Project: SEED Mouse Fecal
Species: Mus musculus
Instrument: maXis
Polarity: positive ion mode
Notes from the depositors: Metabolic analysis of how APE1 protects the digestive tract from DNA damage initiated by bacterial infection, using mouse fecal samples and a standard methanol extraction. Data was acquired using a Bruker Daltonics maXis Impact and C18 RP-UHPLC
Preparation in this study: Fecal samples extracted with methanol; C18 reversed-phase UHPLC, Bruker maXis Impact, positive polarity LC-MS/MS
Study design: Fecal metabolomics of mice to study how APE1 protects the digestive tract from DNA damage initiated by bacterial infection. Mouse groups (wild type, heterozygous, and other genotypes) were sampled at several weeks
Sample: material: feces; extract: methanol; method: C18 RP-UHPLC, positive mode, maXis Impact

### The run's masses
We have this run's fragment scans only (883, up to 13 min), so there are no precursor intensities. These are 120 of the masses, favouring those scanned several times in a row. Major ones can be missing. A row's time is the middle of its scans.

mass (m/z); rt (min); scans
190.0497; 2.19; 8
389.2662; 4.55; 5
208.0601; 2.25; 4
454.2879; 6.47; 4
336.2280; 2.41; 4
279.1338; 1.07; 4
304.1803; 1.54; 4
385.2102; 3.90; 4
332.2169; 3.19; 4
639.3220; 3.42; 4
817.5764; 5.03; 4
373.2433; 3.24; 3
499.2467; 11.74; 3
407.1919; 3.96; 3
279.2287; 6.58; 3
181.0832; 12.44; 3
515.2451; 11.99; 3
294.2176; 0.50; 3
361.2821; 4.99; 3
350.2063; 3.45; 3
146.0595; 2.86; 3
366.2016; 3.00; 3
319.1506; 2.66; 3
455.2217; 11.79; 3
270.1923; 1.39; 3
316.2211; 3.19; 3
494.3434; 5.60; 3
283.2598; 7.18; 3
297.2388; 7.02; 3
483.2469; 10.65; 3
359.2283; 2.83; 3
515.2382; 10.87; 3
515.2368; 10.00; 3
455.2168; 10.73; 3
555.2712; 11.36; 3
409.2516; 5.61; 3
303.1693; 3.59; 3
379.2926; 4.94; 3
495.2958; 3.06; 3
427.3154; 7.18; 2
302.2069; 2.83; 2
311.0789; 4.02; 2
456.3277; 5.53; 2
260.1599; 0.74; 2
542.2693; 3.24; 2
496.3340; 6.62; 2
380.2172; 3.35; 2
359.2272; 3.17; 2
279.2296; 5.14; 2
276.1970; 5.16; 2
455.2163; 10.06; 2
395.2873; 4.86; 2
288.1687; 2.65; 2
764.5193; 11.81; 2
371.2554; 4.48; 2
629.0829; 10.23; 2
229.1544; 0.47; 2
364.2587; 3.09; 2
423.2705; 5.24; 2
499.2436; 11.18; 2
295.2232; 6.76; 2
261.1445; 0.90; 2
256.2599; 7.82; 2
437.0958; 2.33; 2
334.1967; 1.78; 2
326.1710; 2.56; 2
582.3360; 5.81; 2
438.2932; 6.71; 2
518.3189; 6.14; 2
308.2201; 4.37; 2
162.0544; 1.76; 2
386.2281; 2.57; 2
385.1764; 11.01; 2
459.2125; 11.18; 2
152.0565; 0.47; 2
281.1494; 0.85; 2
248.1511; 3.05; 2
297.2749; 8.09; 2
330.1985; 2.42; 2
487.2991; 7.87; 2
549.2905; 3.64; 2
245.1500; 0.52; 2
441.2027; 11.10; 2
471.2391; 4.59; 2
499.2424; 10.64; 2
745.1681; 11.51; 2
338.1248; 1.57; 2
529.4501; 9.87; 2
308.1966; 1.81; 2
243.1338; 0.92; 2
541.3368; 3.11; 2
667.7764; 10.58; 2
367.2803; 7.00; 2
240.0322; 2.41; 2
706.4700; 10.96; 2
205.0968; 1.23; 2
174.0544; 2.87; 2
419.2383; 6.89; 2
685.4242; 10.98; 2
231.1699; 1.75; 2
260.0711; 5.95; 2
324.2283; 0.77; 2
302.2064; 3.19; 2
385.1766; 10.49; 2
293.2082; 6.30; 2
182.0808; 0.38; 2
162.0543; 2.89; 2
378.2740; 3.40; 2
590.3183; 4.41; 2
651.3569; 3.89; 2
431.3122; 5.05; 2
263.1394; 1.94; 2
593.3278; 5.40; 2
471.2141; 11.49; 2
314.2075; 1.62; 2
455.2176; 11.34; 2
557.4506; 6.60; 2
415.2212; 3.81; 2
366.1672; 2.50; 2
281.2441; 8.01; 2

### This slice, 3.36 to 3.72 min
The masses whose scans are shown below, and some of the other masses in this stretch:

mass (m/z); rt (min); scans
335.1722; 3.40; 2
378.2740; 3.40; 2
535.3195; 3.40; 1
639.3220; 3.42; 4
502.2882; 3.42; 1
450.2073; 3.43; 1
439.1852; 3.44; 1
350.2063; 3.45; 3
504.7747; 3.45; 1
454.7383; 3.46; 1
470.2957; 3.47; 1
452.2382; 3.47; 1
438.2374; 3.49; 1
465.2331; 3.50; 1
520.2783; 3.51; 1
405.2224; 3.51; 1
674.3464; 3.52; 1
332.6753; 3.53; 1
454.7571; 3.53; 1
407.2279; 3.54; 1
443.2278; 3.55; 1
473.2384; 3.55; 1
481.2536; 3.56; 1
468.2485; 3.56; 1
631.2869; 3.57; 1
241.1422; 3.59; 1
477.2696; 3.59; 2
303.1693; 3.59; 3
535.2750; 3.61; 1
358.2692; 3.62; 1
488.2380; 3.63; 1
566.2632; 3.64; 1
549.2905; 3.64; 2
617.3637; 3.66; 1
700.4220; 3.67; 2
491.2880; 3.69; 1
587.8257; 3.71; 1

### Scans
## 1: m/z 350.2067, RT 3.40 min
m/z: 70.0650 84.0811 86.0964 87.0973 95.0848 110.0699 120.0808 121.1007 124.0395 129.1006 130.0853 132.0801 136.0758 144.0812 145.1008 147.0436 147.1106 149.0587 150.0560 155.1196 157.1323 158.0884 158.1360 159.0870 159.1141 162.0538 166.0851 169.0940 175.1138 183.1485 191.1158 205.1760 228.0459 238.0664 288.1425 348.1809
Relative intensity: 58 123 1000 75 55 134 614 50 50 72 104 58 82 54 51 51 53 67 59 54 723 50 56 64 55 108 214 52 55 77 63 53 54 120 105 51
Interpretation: Tentatively Ala-Leu-Phe, CC(C)CC(NC(=O)C(C)N)C(=O)NC(Cc1ccccc1)C(=O)O or a related isomer (C18H27N3O4, [M+H]+). This scan alone may not settle the call. (p = 0.51).
Candidates for C18H27N3O4 [M+H]+, with the chance of each:
  Ala-Leu-Phe, CC(C)CC(NC(=O)C(C)N)C(=O)NC(Cc1ccccc1)C(=O)O: 8%
  Ala-Ile-Phe, CCC(C)C(NC(=O)C(C)N)C(=O)NC(Cc1ccccc1)C(=O)O: 6%
  Leu-Ala-Phe, CC(C)CC(N)C(=O)NC(C)C(=O)NC(Cc1ccccc1)C(=O)O: 6%
  other: 80%
Peaks:
  70.0650 = C4H8N+
  84.0811 = C5H10N+
  86.0964 = C5H12N+
  95.0848 = C7H11+
  110.0699 = C5H8N3+
  120.0808 = C8H10N+
  121.1007 = C9H13+
  124.0395 = C6H6NO2+
  129.1006 = C6H13N2O+
  130.0853 = C6H12NO2+
  132.0801 = C9H10N+
  136.0758 = C8H10NO+
  144.0812 = C10H10N+
  145.1008 = C11H13+
  147.0436 = C9H7O2+
  147.1106 = C6H15N2O2+
  149.0587 = C9H9O2+
  150.0560 = C8H8NO2+
  157.1323 = C8H17N2O+ (C10H11NO3 lost)
  162.0538 = C9H8NO2+ (C9H20N2O2 lost)
  166.0851 = C9H12NO2+ (C9H16N2O2 lost)
  183.1485 = C10H19N2O+ (C8H9NO3 lost)
  191.1158 = C11H15N2O+ (C7H13NO3 lost)

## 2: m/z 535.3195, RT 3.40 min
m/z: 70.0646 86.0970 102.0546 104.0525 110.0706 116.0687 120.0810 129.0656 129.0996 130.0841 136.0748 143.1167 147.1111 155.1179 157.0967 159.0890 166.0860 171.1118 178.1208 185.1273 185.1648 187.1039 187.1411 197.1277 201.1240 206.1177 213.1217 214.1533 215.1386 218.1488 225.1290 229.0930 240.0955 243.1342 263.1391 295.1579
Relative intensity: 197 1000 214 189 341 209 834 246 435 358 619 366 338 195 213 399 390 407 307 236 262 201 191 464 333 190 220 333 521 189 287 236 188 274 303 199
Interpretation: Fragments with one fitting formula: 116.0687 C5H10NO2+, 102.0546 C4H8NO2+, 86.0970 C5H12N+, 70.0646 C4H8N+.

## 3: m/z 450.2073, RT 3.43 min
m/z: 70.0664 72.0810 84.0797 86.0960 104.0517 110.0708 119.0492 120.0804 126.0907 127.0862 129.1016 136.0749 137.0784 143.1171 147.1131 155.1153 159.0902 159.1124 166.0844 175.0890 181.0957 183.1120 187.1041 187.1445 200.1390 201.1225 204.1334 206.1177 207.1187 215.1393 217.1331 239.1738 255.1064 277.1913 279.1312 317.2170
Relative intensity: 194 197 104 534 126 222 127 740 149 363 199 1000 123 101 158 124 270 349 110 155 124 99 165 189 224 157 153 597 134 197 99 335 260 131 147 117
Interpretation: Best ion formula, uncertain: C18H32N3O10+. This spectrum alone may not be enough to confirm it. (p = 0.52).
Peaks:
  70.0664 = C4H8N+
  72.0810 = C4H10N+
  84.0797 = C5H10N+
  86.0960 = C5H12N+
  110.0708 = C5H8N3+
  119.0492 = C8H7O+
  120.0804 = C8H10N+
  126.0907 = C7H12NO+
  127.0862 = C6H11N2O+
  129.1016 = C6H13N2O+
  136.0749 = C8H10NO+
  143.1171 = C7H15N2O+
  147.1131 = C6H15N2O2+
  159.0902 = C10H11N2+
  159.1124 = C7H15N2O2+
  166.0844 = C9H12NO2+
  181.0957 = C9H13N2O2+
  183.1120 = C9H15N2O2+
  187.1445 = C9H19N2O2+
  200.1390 = C9H18N3O2+
  201.1225 = C9H17N2O3+
  204.1334 = C8H18N3O3+
  206.1177 = C12H16NO2+
  215.1393 = C10H19N2O3+
  217.1331 = C13H17N2O+
  239.1738 = C13H23N2O2+
  255.1064 = C9H19O8+ (C9H13N3O2 lost)
  277.1913 = C16H25N2O2+ (C2H7NO8 lost)

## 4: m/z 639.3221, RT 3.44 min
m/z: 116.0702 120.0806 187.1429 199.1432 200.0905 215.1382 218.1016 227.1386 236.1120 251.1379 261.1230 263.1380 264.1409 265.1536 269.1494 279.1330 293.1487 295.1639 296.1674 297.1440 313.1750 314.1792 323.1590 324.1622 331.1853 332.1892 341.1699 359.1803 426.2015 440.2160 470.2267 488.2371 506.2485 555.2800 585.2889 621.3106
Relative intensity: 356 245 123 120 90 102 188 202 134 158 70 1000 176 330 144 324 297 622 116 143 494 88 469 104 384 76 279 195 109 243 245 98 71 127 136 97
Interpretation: Ion C30H47N4O11+, likely [M+H]+ of C30H46N4O11; structure open. This scan alone may not settle the call. (p = 0.89).
Candidates for C30H46N4O11 [M+H]+, with the chance of each:
  CC(C)CC(NC(=O)C(NCC(=O)C(O)C(O)C(O)CO)C(C)O)C(=O)NC(Cc1ccccc1)C(=O)N1CCCC1C(=O)O (in silico): 15%
  other: 85%
Peaks:
  116.0702 = C5H10NO2+
  120.0806 = C8H10N+
  187.1429 = C9H19N2O2+
  199.1432 = C10H19N2O2+
  200.0905 = C9H14NO4+
  215.1382 = C10H19N2O3+
  218.1016 = C9H16NO5+
  227.1386 = C11H19N2O3+
  236.1120 = C9H18NO6+
  251.1379 = C13H19N2O3+
  261.1230 = C14H17N2O3+
  263.1380 = C14H19N2O3+
  265.1536 = C14H21N2O3+
  279.1330 = C14H19N2O4+
  293.1487 = C15H21N2O4+
  295.1639 = C15H23N2O4+
  488.2371 = C25H34N3O7+ (C5H13NO4 lost)
  506.2485 = C25H36N3O8+ (C5H11NO3 lost)
  585.2889 = C30H41N4O8+ (3 H2O lost)
  621.3106 = C30H45N4O10+ (H2O lost)

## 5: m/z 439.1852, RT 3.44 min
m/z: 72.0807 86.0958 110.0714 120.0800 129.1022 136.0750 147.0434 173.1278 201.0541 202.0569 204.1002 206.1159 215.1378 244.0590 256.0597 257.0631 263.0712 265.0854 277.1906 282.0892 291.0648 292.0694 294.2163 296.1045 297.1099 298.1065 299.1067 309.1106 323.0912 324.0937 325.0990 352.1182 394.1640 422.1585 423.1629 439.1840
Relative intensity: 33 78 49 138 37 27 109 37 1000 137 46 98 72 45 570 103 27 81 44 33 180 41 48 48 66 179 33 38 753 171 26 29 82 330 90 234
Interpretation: Ion C24H27N2O6+, likely [M+H]+ of C24H26N2O6; structure open. (p = 0.84).
Peaks:
  86.0958 = C5H12N+
  120.0800 = C8H10N+
  147.0434 = C9H7O2+
  201.0541 = C12H9O3+
  204.1002 = C12H14NO2+
  206.1159 = C12H16NO2+
  215.1378 = C10H19N2O3+
  244.0590 = C13H10NO4+ (C11H17NO2 lost)
  256.0597 = C14H10NO4+ (C10H17NO2 lost)
  265.0854 = C17H13O3+ (C7H14N2O3 lost)
  291.0648 = C18H11O4+ (C6H16N2O2 lost)
  296.1045 = C21H14NO+
  298.1065 = C17H16NO4+ (C7H11NO2 lost)
  323.0912 = C19H15O5+ (C5H12N2O lost)
  394.1640 = C23H24NO5+ (CH3NO lost)
  422.1585 = C24H24NO6+ (NH3 lost)
  439.1840 = precursor

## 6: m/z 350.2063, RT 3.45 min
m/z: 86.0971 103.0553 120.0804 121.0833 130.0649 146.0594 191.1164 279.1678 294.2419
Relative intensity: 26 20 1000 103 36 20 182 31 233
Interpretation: Tentatively Ala-Phe-Leu, CC(C)CC(NC(=O)C(Cc1ccccc1)NC(=O)C(C)N)C(=O)O or a related isomer (C18H27N3O4, [M+H]+). (p = 0.51).
Peaks:
  120.0804 = C8H10N+
  191.1164 = C11H15N2O+ (C7H13NO3 lost)

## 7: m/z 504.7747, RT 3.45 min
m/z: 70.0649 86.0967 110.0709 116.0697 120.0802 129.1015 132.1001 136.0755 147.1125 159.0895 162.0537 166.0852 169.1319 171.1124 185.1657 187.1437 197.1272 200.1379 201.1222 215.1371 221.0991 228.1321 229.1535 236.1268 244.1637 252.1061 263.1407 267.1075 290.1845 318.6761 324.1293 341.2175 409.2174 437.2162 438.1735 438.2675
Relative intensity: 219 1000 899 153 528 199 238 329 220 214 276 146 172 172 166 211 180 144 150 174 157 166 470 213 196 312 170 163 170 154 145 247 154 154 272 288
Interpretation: Fragments with one fitting formula: 116.0697 C5H10NO2+, 86.0967 C5H12N+, 70.0649 C4H8N+.

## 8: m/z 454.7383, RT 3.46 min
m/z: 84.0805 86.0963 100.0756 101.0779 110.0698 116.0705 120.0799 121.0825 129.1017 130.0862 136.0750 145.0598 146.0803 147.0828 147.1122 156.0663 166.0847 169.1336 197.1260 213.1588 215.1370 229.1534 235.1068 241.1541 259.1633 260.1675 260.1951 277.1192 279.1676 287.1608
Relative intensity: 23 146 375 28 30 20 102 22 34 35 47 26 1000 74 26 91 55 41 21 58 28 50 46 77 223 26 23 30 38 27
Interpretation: Fragments with one fitting formula: 146.0803 C6H12NO3+, 86.0963 C5H12N+.

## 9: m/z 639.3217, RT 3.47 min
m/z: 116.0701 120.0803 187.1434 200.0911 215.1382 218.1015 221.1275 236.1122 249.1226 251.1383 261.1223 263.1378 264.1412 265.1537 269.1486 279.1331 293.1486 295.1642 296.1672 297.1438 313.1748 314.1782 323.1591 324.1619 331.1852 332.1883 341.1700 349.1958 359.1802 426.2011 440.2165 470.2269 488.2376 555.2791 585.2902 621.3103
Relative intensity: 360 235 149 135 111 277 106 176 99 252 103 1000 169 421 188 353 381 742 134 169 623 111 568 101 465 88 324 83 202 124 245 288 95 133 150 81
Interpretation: Ion C30H47N4O11+, likely [M+H]+ of C30H46N4O11; structure open. (p = 0.88). Class: Carboxylic acids and derivatives. This scan alone may not settle the call.
Candidates for C30H46N4O11 [M+H]+, with the chance of each:
  CC(C)CC(NC(=O)C(NCC(=O)C(O)C(O)C(O)CO)C(C)O)C(=O)NC(Cc1ccccc1)C(=O)N1CCCC1C(=O)O (in silico): 15%
  other: 85%
Peaks:
  116.0701 = C5H10NO2+
  120.0803 = C8H10N+
  187.1434 = C9H19N2O2+
  200.0911 = C9H14NO4+
  215.1382 = C10H19N2O3+
  218.1015 = C9H16NO5+
  221.1275 = C12H17N2O2+
  236.1122 = C9H18NO6+
  249.1226 = C13H17N2O3+
  251.1383 = C13H19N2O3+
  261.1223 = C14H17N2O3+
  263.1378 = C14H19N2O3+
  265.1537 = C14H21N2O3+
  269.1486 = C13H21N2O4+
  279.1331 = C14H19N2O4+
  293.1486 = C15H21N2O4+
  295.1642 = C15H23N2O4+
  488.2376 = C25H34N3O7+ (C5H13NO4 lost)
  585.2902 = C30H41N4O8+ (3 H2O lost)
  621.3103 = C30H45N4O10+ (H2O lost)

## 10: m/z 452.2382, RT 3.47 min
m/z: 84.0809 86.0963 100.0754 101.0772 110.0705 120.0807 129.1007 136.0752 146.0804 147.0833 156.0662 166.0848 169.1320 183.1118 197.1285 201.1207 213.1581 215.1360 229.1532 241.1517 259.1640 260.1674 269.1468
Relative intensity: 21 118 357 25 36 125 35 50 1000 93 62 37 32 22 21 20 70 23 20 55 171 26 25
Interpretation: Ion C22H34N3O7+, likely [M+H]+ of C22H33N3O7; structure open. (p = 0.87). Class: Carboxylic acids and derivatives.
Peaks:
  86.0963 = C5H12N+
  100.0754 = C5H10NO+
  120.0807 = C8H10N+
  136.0752 = C8H10NO+
  146.0804 = C6H12NO3+
  156.0662 = C7H10NO3+
  213.1581 = C11H21N2O2+
  241.1517 = C12H21N2O3+
  259.1640 = C12H23N2O4+ (C10H11NO3 lost)

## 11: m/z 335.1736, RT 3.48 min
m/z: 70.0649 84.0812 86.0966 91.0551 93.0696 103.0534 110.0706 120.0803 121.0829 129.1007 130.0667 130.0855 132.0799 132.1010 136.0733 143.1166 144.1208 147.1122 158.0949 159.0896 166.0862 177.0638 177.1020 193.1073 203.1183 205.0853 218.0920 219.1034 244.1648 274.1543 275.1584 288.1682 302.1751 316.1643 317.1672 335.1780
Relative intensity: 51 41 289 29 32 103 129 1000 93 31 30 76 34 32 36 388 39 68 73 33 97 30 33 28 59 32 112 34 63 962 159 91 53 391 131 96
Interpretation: Best ion formula, uncertain: C16H23N4O4+. This scan alone may not settle the call. (p = 0.79).
Candidates for C16H22N4O4 [M+H]+, with the chance of each:
  COc1cc(C=CC(=O)NC2CCCN2C(=N)N)cc(OC)c1O (in silico): 10%
  other: 90%
Peaks:
  70.0649 = C4H8N+
  84.0812 = C5H10N+
  86.0966 = C5H12N+
  103.0534 = C8H7+
  110.0706 = C5H8N3+
  120.0803 = C8H10N+
  130.0855 = C6H12NO2+
  143.1166 = C7H15N2O+ (C9H8N2O3 lost)
  147.1122 = C6H15N2O2+ (C10H8N2O2 lost)
  158.0949 = C11H12N+ (C5H11N3O4 lost)
  166.0862 = C9H12NO2+ (C7H11N3O2 lost)
  203.1183 = C12H15N2O+ (C4H8N2O3 lost)
  218.0920 = C11H12N3O2+ (C5H11NO2 lost)
  274.1543 = C15H20N3O2+ (CH3NO2 lost)

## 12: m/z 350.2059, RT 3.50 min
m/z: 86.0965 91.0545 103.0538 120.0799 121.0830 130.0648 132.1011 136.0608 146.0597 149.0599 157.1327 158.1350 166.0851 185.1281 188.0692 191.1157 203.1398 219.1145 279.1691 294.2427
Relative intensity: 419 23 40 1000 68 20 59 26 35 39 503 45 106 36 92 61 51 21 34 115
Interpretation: Tentatively Ala-Leu-Phe, CC(C)CC(NC(=O)C(C)N)C(=O)NC(Cc1ccccc1)C(=O)O or a related isomer (C18H27N3O4, [M+H]+). (p = 0.53). Class: Polypeptides.
Candidates for C18H27N3O4 [M+H]+, with the chance of each:
  Ala-Leu-Phe, CC(C)CC(NC(=O)C(C)N)C(=O)NC(Cc1ccccc1)C(=O)O: 40%
  Ala-Ile-Phe, CCC(C)C(NC(=O)C(C)N)C(=O)NC(Cc1ccccc1)C(=O)O: 4%
  Ala-Phe-Leu, CC(C)CC(NC(=O)C(Cc1ccccc1)NC(=O)C(C)N)C(=O)O: 3%
  other: 53%
Peaks:
  86.0965 = C5H12N+
  120.0799 = C8H10N+
  132.1011 = C6H14NO2+
  157.1327 = C8H17N2O+ (C10H11NO3 lost)
  166.0851 = C9H12NO2+ (C9H16N2O2 lost)
  188.0692 = C11H10NO2+ (C7H18N2O2 lost)
  191.1157 = C11H15N2O+ (C7H13NO3 lost)

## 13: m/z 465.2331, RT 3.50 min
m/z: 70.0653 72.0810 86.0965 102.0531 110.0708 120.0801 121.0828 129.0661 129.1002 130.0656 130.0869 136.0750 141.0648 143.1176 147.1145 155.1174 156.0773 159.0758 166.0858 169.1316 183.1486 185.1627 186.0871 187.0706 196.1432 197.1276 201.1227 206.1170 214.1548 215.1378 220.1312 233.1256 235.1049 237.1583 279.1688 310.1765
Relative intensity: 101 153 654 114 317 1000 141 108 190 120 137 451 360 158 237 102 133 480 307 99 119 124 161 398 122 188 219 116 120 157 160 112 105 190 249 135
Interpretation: Ion C22H33N4O7+, likely [M+H]+ of C22H32N4O7; structure open. (p = 0.86).
Peaks:
  70.0653 = C4H8N+
  72.0810 = C4H10N+
  86.0965 = C5H12N+
  110.0708 = C5H8N3+
  120.0801 = C8H10N+
  129.0661 = C5H9N2O2+
  129.1002 = C6H13N2O+
  130.0656 = C9H8N+
  130.0869 = C6H12NO2+
  136.0750 = C8H10NO+
  141.0648 = C6H9N2O2+
  143.1176 = C7H15N2O+
  147.1145 = C11H15+
  155.1174 = C8H15N2O+
  159.0758 = C6H11N2O3+
  166.0858 = C9H12NO2+
  169.1316 = C9H17N2O+
  183.1486 = C10H19N2O+
  185.1627 = C10H21N2O+
  186.0871 = C7H12N3O3+
  187.0706 = C7H11N2O4+
  196.1432 = C10H18N3O+
  197.1276 = C10H17N2O2+
  201.1227 = C9H17N2O3+
  206.1170 = C12H16NO2+
  214.1548 = C10H20N3O2+
  215.1378 = C10H19N2O3+
  220.1312 = C13H18NO2+
  237.1583 = C13H21N2O2+
  279.1688 = C15H23N2O3+ (C7H10N2O4 lost)

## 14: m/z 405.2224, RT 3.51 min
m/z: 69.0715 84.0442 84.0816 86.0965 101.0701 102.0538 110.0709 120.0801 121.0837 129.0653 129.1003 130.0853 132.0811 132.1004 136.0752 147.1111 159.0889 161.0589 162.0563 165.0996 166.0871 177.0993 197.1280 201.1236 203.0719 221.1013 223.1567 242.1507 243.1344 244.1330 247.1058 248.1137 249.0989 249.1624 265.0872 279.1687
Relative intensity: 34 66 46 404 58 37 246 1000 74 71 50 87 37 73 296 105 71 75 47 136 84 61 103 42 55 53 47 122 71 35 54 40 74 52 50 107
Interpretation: Fragments with one fitting formula: 101.0701 C4H9N2O+, 86.0965 C5H12N+. Ranked ion formulas (unconfirmed): C18H33N2O8+ 0.11.

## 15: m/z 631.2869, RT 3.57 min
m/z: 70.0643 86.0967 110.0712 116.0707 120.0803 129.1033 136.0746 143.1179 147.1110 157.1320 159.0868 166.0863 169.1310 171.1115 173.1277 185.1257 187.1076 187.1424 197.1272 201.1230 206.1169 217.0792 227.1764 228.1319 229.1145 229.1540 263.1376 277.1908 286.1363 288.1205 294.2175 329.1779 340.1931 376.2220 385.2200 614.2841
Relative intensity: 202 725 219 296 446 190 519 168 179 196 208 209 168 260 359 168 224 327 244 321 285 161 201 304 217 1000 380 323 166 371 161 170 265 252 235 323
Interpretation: Best ion formula, uncertain: C29H44N4NaO10+. This ion alone may not settle the call. (p = 0.62).
Peaks:
  70.0643 = C4H8N+
  86.0967 = C5H12N+
  110.0712 = C5H8N3+
  116.0707 = C5H10NO2+
  120.0803 = C8H10N+
  129.1033 = C6H13N2O+
  143.1179 = C7H15N2O+
  147.1110 = C6H15N2O2+
  157.1320 = C8H17N2O+
  166.0863 = C9H12NO2+
  187.1424 = C9H19N2O2+
  206.1169 = C12H16NO2+

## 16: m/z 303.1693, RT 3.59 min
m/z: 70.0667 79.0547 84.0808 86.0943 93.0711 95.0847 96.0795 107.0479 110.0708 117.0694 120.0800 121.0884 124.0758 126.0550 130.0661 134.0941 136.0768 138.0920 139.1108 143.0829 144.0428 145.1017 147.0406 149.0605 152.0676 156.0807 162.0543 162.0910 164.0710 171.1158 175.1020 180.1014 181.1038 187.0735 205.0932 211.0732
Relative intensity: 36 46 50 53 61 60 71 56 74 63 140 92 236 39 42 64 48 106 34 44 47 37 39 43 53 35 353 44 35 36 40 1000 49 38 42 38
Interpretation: Best ion formula, uncertain: C17H23N2O3+. This scan alone may not settle the call. (p = 0.73).
Peaks:
  79.0547 = C6H7+
  84.0808 = C5H10N+
  86.0943 = C5H12N+
  93.0711 = C7H9+
  95.0847 = C7H11+
  96.0795 = C6H10N+
  107.0479 = C7H7O+ (C10H16N2O2 lost)
  117.0694 = C9H9+ (C8H14N2O3 lost)
  120.0800 = C8H10N+ (C9H13NO3 lost)
  124.0758 = C7H10NO+ (C10H13NO2 lost)
  130.0661 = C9H8N+ (C8H15NO3 lost)
  134.0941 = C9H12N+ (C8H11NO3 lost)
  136.0768 = C8H10NO+ (C9H13NO2 lost)
  138.0920 = C8H12NO+ (C9H11NO2 lost)
  144.0428 = C9H6NO+ (C8H17NO2 lost)
  149.0605 = C9H9O2+ (C8H14N2O lost)
  162.0543 = C9H8NO2+ (C8H15NO lost)
  162.0910 = C10H12NO+ (C7H11NO2 lost)
  180.1014 = C10H14NO2+ (C7H9NO lost)

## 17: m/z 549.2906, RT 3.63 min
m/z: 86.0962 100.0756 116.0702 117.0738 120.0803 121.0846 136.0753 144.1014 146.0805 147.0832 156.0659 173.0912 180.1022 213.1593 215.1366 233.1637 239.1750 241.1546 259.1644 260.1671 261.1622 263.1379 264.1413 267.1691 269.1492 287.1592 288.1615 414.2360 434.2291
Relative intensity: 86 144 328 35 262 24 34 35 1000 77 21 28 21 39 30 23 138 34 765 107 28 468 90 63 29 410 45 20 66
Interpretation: Fragments with one fitting formula: 116.0702 C5H10NO2+, 86.0962 C5H12N+.

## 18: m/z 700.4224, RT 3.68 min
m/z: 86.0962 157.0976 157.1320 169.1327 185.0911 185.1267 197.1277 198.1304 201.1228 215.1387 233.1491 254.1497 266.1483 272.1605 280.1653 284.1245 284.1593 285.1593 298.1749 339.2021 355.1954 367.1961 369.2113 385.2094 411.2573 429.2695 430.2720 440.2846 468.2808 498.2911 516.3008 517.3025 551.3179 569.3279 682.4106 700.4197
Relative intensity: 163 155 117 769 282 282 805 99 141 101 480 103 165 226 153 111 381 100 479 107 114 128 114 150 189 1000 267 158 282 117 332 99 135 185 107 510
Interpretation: Best ion formula, uncertain: C32H58N7O10+. (p = 0.59).
Peaks:
  86.0962 = C5H12N+
  157.0976 = C7H13N2O2+
  157.1320 = C8H17N2O+
  169.1327 = C9H17N2O+
  185.0911 = C8H13N2O3+
  185.1267 = C9H17N2O2+
  197.1277 = C10H17N2O2+
  201.1228 = C9H17N2O3+
  215.1387 = C10H19N2O3+
  254.1497 = C12H20N3O3+
  266.1483 = C13H20N3O3+
  682.4106 = C32H56N7O9+ (H2O lost)
  700.4197 = precursor

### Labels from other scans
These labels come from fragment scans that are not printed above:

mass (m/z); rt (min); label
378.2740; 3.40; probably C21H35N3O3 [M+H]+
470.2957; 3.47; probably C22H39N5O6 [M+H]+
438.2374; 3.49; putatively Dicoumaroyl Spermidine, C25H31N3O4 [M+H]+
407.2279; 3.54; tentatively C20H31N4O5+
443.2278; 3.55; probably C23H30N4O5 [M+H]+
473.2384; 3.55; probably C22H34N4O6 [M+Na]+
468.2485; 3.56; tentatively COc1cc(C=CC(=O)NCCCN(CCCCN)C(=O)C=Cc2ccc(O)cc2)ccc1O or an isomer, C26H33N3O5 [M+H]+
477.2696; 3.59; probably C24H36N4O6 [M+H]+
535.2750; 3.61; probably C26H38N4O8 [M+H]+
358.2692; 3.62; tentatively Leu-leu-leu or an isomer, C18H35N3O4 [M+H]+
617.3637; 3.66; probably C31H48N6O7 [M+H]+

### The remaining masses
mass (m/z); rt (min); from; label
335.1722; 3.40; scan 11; tentatively C16H23N4O4+
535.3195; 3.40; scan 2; no label
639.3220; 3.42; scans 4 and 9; probably C30H46N4O11 [M+H]+
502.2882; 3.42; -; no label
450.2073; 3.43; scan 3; tentatively C18H32N3O10+
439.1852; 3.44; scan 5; probably C24H26N2O6 [M+H]+
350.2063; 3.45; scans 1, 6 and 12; tentatively Ala-Leu-Phe or an isomer, C18H27N3O4 [M+H]+
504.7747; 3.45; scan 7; no label
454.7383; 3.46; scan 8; no label
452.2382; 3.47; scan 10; probably C22H33N3O7 [M+H]+
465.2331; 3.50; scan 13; probably C22H32N4O7 [M+H]+
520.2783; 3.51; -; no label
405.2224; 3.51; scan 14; no label
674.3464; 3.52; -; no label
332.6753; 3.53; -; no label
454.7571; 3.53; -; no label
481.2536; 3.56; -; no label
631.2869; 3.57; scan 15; tentatively C29H44N4NaO10+
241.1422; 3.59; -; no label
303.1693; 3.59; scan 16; tentatively C17H23N2O3+
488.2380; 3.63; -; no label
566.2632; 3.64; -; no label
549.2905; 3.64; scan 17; no label
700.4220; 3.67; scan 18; tentatively C32H58N7O10+
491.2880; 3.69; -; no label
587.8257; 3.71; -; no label